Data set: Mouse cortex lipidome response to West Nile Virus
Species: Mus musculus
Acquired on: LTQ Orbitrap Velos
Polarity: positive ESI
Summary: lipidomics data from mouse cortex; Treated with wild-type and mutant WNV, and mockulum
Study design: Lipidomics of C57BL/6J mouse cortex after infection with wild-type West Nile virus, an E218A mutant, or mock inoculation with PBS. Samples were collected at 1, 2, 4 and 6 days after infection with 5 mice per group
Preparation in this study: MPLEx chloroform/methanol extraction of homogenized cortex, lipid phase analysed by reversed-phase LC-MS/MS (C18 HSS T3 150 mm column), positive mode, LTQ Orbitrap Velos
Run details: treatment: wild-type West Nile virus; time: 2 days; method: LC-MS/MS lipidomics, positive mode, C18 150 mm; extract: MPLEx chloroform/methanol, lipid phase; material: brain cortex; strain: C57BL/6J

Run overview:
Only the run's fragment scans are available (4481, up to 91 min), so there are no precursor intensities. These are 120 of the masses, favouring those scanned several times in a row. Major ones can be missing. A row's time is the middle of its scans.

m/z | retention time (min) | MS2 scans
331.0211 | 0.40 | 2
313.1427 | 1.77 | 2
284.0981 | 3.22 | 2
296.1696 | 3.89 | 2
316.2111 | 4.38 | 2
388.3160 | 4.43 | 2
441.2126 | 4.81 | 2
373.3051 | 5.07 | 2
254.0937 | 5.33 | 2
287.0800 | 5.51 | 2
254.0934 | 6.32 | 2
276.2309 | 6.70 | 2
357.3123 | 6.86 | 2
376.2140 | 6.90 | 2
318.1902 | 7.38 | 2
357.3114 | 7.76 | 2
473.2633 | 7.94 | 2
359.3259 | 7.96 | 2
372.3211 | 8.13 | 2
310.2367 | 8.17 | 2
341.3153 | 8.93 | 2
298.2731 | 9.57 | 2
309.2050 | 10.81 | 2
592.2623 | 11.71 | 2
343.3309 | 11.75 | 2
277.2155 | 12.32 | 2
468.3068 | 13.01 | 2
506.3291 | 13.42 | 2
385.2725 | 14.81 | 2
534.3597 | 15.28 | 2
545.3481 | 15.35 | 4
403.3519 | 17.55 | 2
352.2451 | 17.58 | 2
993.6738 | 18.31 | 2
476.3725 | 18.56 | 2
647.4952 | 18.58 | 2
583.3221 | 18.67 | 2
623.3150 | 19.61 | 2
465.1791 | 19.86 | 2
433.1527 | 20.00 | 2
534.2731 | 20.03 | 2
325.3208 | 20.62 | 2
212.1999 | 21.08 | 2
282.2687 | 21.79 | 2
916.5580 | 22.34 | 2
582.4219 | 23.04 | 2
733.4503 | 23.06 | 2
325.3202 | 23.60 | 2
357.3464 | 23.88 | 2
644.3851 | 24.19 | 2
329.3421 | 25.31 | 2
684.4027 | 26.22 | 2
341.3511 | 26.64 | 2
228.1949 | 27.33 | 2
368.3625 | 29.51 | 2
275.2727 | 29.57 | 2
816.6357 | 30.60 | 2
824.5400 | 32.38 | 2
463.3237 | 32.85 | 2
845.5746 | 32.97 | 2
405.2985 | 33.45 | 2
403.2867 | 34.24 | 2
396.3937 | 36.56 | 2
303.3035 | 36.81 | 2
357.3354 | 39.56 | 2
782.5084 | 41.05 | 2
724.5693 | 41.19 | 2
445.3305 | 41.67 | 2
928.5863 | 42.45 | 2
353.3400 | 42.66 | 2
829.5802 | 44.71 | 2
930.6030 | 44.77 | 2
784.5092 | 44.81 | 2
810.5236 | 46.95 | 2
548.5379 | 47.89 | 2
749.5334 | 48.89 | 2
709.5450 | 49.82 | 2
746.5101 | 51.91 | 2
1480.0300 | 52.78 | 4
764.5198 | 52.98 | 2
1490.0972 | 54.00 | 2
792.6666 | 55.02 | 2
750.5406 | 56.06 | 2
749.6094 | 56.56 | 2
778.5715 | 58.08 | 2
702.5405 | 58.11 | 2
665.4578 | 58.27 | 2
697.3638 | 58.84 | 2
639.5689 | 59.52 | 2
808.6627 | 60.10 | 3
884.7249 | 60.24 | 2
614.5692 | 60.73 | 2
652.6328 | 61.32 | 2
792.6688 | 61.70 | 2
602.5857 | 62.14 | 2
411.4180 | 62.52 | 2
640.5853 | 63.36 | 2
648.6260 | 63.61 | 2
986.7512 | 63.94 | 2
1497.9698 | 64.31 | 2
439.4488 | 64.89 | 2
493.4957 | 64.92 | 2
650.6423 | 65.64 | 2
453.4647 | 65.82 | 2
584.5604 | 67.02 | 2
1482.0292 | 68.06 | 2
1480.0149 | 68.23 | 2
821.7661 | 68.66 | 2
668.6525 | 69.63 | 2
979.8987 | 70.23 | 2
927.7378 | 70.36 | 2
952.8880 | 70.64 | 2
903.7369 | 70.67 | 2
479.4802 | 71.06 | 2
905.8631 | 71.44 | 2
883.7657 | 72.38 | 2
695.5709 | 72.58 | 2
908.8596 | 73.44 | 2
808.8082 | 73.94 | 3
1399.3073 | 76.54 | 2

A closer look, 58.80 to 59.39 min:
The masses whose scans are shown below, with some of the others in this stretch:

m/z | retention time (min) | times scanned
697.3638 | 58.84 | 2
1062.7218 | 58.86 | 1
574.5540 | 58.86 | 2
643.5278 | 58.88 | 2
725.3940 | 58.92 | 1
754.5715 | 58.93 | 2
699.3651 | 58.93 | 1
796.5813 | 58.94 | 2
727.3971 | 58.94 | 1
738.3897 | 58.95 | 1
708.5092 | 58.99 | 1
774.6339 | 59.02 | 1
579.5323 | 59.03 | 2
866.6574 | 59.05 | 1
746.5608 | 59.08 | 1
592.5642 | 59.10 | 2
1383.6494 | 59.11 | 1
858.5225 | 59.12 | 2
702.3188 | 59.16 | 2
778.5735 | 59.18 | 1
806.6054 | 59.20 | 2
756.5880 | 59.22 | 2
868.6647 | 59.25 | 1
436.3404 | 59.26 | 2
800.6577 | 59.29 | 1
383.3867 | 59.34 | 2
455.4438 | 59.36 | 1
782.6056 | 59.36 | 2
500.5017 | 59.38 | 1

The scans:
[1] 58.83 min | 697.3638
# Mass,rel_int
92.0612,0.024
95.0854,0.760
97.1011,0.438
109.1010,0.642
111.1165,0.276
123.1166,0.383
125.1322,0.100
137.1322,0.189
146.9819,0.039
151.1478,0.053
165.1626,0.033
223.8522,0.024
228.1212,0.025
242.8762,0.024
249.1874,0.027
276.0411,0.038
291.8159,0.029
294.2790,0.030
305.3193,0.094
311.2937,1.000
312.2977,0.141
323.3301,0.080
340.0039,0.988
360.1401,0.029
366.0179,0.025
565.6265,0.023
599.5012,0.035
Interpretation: Fragments with one fitting formula: 151.1478 C11H19+, 137.1322 C10H17+, 125.1322 C9H17+, 123.1166 C9H15+, 111.1165 C8H15+, 109.1010 C8H13+, 97.1011 C7H13+, 95.0854 C7H11+. Formula: undetermined. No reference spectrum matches.

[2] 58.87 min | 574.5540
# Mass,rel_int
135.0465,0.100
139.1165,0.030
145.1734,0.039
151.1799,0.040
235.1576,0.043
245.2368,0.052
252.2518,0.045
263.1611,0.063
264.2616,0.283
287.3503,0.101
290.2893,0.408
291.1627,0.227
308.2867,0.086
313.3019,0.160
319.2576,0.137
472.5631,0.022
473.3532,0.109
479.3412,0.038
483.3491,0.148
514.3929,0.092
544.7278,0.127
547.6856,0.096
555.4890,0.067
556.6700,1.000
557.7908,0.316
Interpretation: The ion is C38H72NO2+. A better scan would help confirm this. Much of the strong signal is not assigned to this ion.

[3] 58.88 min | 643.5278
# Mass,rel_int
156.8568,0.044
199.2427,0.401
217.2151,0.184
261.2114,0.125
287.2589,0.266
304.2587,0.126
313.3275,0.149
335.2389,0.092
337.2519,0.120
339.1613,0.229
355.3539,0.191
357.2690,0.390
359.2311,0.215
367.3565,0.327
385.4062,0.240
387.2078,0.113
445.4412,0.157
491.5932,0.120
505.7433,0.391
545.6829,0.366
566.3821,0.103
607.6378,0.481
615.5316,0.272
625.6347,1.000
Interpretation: The ion is C41H71O5+. A better scan would help confirm this.

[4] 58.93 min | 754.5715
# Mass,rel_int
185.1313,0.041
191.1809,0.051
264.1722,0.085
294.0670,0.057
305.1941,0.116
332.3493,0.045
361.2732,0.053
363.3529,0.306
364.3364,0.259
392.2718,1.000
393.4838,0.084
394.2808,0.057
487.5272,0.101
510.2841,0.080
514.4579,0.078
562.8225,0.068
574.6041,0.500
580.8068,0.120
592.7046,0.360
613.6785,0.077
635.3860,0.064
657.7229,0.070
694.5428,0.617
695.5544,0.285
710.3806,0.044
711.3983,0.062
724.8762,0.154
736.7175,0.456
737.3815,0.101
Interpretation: Best ion formula, uncertain: C43H81NO7P+.

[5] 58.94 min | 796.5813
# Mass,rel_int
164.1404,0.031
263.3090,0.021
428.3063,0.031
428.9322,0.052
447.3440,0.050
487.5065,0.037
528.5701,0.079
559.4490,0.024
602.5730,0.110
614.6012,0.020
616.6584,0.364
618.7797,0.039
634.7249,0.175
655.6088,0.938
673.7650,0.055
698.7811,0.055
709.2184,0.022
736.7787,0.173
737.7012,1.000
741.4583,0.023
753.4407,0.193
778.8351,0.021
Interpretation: The ion is C45H83NO8P+. A better scan would help confirm this.

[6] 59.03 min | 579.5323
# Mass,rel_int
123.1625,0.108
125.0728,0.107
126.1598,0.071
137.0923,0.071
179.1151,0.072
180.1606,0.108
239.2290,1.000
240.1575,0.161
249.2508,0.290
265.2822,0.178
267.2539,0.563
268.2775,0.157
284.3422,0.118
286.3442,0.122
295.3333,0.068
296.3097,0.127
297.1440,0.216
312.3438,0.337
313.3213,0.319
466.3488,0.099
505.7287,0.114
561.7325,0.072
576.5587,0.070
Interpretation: The ion is C37H71O4+. A better scan would help confirm this.

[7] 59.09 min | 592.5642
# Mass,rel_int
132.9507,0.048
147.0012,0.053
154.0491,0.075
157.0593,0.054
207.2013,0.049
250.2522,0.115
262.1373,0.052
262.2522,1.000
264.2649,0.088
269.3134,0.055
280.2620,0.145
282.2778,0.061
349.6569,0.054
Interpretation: Tentatively the lipid Cer 38:2;O2 (C38H73NO3, [M+H]+).
Peak formulas, by exact mass:
250.2522 C17H32N+
262.2522 C18H32N+
280.2620 C18H34NO+
282.2778 C18H36NO+

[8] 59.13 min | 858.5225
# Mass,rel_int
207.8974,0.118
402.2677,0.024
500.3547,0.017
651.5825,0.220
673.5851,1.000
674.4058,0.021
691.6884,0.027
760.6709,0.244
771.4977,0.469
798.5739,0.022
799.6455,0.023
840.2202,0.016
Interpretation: The ion is C46H78NNaO10P+. A better scan would help confirm this.

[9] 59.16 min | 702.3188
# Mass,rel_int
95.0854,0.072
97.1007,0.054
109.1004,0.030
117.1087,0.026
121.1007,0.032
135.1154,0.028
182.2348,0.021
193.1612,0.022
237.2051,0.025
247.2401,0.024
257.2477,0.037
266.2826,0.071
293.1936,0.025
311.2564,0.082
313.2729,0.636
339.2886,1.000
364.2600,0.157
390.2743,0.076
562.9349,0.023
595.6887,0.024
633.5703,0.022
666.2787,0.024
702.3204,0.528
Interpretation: Fragments with one fitting formula: 97.1007 C7H13+, 95.0854 C7H11+. Formula: undetermined. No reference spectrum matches.

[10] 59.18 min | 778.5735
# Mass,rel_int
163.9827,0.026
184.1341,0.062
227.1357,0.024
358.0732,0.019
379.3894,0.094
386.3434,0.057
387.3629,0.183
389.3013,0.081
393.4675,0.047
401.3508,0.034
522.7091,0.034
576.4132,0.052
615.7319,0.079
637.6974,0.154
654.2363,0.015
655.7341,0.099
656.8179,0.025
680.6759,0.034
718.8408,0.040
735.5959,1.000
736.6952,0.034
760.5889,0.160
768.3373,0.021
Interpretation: Best ion formula, uncertain: C45H81NO7P+. A better scan would help confirm this.

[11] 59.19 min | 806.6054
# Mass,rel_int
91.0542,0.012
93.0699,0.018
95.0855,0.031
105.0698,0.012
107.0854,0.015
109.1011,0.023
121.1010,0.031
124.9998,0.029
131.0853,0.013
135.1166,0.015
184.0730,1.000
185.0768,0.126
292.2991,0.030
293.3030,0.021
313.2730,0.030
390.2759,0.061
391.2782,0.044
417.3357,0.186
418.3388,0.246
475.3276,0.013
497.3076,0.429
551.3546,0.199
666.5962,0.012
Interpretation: Best ion formula, uncertain: C47H85NO7P+. A better scan would help confirm this.
Peak formulas, by exact mass:
184.0730 C5H15NO4P+
390.2759 C20H41NO4P+
417.3357 C27H45O3+

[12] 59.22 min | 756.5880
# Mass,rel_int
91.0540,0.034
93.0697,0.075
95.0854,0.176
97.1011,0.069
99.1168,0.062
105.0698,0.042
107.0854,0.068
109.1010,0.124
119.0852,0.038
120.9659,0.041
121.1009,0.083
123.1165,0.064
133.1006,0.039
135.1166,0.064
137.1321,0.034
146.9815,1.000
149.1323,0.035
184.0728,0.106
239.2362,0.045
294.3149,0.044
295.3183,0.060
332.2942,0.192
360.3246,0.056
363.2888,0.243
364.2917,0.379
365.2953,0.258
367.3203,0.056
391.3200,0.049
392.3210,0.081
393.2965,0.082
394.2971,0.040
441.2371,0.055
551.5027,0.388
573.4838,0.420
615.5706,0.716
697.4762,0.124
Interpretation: The ion is C43H83NO7P+.
Peak formulas, by exact mass:
93.0697 C7H9+
95.0854 C7H11+
97.1011 C7H13+
99.1168 C7H15+
105.0698 C8H9+
107.0854 C8H11+
109.1010 C8H13+
121.1009 C9H13+
123.1165 C9H15+
135.1166 C10H15+
184.0728 C5H15NO4P+
239.2362 C16H31O+
294.3149 C20H40N+
332.2942 C22H38NO+
360.3246 C24H42NO+
363.2888 C23H39O3+
367.3203 C23H43O3+
391.3200 C25H43O3+
551.5027 C35H67O4+
615.5706 C41H75O3+

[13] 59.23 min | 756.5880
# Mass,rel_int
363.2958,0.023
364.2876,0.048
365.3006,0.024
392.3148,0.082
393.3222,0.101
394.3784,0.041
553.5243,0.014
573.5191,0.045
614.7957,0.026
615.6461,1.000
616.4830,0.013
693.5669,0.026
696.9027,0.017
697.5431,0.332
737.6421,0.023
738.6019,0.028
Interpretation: Best ion formula, uncertain: C43H83NO7P+. Much of the strong signal is not assigned to this ion.

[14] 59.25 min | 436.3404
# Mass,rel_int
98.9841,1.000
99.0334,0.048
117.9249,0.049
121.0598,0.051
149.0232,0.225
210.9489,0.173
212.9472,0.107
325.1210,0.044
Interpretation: Best ion formula, uncertain: C26H46NO4+. Much of the strong signal is not assigned to this ion.

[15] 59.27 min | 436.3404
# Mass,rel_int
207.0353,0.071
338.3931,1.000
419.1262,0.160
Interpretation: Best ion formula, uncertain: C26H46NO4+. Much of the strong signal is not assigned to this ion.

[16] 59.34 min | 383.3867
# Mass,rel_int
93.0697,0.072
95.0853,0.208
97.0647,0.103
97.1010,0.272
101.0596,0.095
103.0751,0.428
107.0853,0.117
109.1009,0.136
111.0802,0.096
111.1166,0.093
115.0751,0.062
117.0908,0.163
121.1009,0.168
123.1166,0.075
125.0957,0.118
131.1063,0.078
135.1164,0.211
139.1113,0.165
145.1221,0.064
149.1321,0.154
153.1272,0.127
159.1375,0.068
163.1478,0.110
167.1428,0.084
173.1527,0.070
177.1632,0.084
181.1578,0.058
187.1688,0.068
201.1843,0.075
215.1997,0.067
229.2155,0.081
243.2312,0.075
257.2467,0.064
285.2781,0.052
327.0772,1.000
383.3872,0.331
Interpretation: Ion C25H51O2+, likely [M+H]+ of C25H50O2; structure open. Class: Fatty Acyls.
Ranked candidates for C25H50O2 [M+H]+:
Methyl tetracosanoate, CCCCCCCCCCCCCCCCCCCCCCCC(=O)OC (38%)
something else (62%)
Peak formulas, by exact mass:
93.0697 C7H9+
95.0853 C7H11+
97.0647 C6H9O+
97.1010 C7H13+
101.0596 C5H9O2+
103.0751 C5H11O2+
107.0853 C8H11+
109.1009 C8H13+
111.0802 C7H11O+
111.1166 C8H15+
115.0751 C6H11O2+
117.0908 C6H13O2+
121.1009 C9H13+
123.1166 C9H15+
125.0957 C8H13O+
131.1063 C7H15O2+
135.1164 C10H15+
139.1113 C9H15O+
145.1221 C8H17O2+
149.1321 C11H17+
153.1272 C10H17O+
159.1375 C9H19O2+
163.1478 C12H19+
167.1428 C11H19O+
173.1527 C10H21O2+
177.1632 C13H21+
181.1578 C12H21O+
187.1688 C11H23O2+
201.1843 C12H25O2+
215.1997 C13H27O2+
229.2155 C14H29O2+
243.2312 C15H31O2+
257.2467 C16H33O2+
285.2781 C18H37O2+ loss of C7H14
383.3872 C25H51O2+ (precursor)

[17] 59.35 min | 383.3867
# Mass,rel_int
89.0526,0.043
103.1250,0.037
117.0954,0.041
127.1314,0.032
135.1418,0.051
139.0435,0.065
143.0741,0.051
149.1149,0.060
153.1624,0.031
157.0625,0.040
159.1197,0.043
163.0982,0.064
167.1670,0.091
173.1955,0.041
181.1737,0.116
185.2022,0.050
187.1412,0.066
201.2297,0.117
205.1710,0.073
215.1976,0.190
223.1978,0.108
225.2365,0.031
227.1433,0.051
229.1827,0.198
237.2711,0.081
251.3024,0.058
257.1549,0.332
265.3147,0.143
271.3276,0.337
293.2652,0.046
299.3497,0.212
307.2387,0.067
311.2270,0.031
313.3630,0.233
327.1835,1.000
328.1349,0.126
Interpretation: Best ion formula, uncertain: C25H51O2+. A better scan would help confirm this. Much of the strong signal is not assigned to this ion.

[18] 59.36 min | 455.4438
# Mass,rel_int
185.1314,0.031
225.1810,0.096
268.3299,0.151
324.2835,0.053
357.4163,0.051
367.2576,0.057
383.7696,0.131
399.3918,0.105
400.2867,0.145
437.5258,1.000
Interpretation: Best ion formula, uncertain: C29H59O3+. A better scan would help confirm this.

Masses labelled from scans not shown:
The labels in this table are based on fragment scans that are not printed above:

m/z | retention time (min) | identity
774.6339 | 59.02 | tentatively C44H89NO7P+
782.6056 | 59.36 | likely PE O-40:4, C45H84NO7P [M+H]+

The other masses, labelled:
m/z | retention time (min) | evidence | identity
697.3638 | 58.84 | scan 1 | no label
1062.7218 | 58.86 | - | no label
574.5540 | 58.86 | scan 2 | probably C38H72NO2+ (the spectrum may be mixed)
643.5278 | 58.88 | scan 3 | probably C41H71O5+
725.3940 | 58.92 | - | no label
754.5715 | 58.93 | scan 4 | tentatively C43H81NO7P+
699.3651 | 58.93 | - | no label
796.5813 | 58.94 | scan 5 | probably C45H83NO8P+
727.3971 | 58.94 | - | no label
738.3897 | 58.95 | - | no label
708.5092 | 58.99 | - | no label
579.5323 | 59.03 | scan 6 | probably C37H71O4+
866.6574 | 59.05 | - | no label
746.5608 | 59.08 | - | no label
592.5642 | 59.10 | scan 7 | tentatively Cer 38:2;O2, C38H73NO3 [M+H]+
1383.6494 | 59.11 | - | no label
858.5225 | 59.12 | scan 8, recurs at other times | probably C46H78NNaO10P+ (perhaps background, or a peak's tail)
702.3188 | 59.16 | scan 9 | no label
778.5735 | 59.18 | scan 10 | tentatively C45H81NO7P+
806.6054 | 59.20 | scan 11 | tentatively C47H85NO7P+
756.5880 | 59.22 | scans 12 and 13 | C43H83NO7P+
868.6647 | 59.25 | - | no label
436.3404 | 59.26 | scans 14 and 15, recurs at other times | tentatively C26H46NO4+ (the spectrum may be mixed) (perhaps background, or a peak's tail)
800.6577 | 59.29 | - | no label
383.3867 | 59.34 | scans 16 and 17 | probably C25H50O2 [M+H]+
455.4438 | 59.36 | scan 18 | tentatively C29H59O3+
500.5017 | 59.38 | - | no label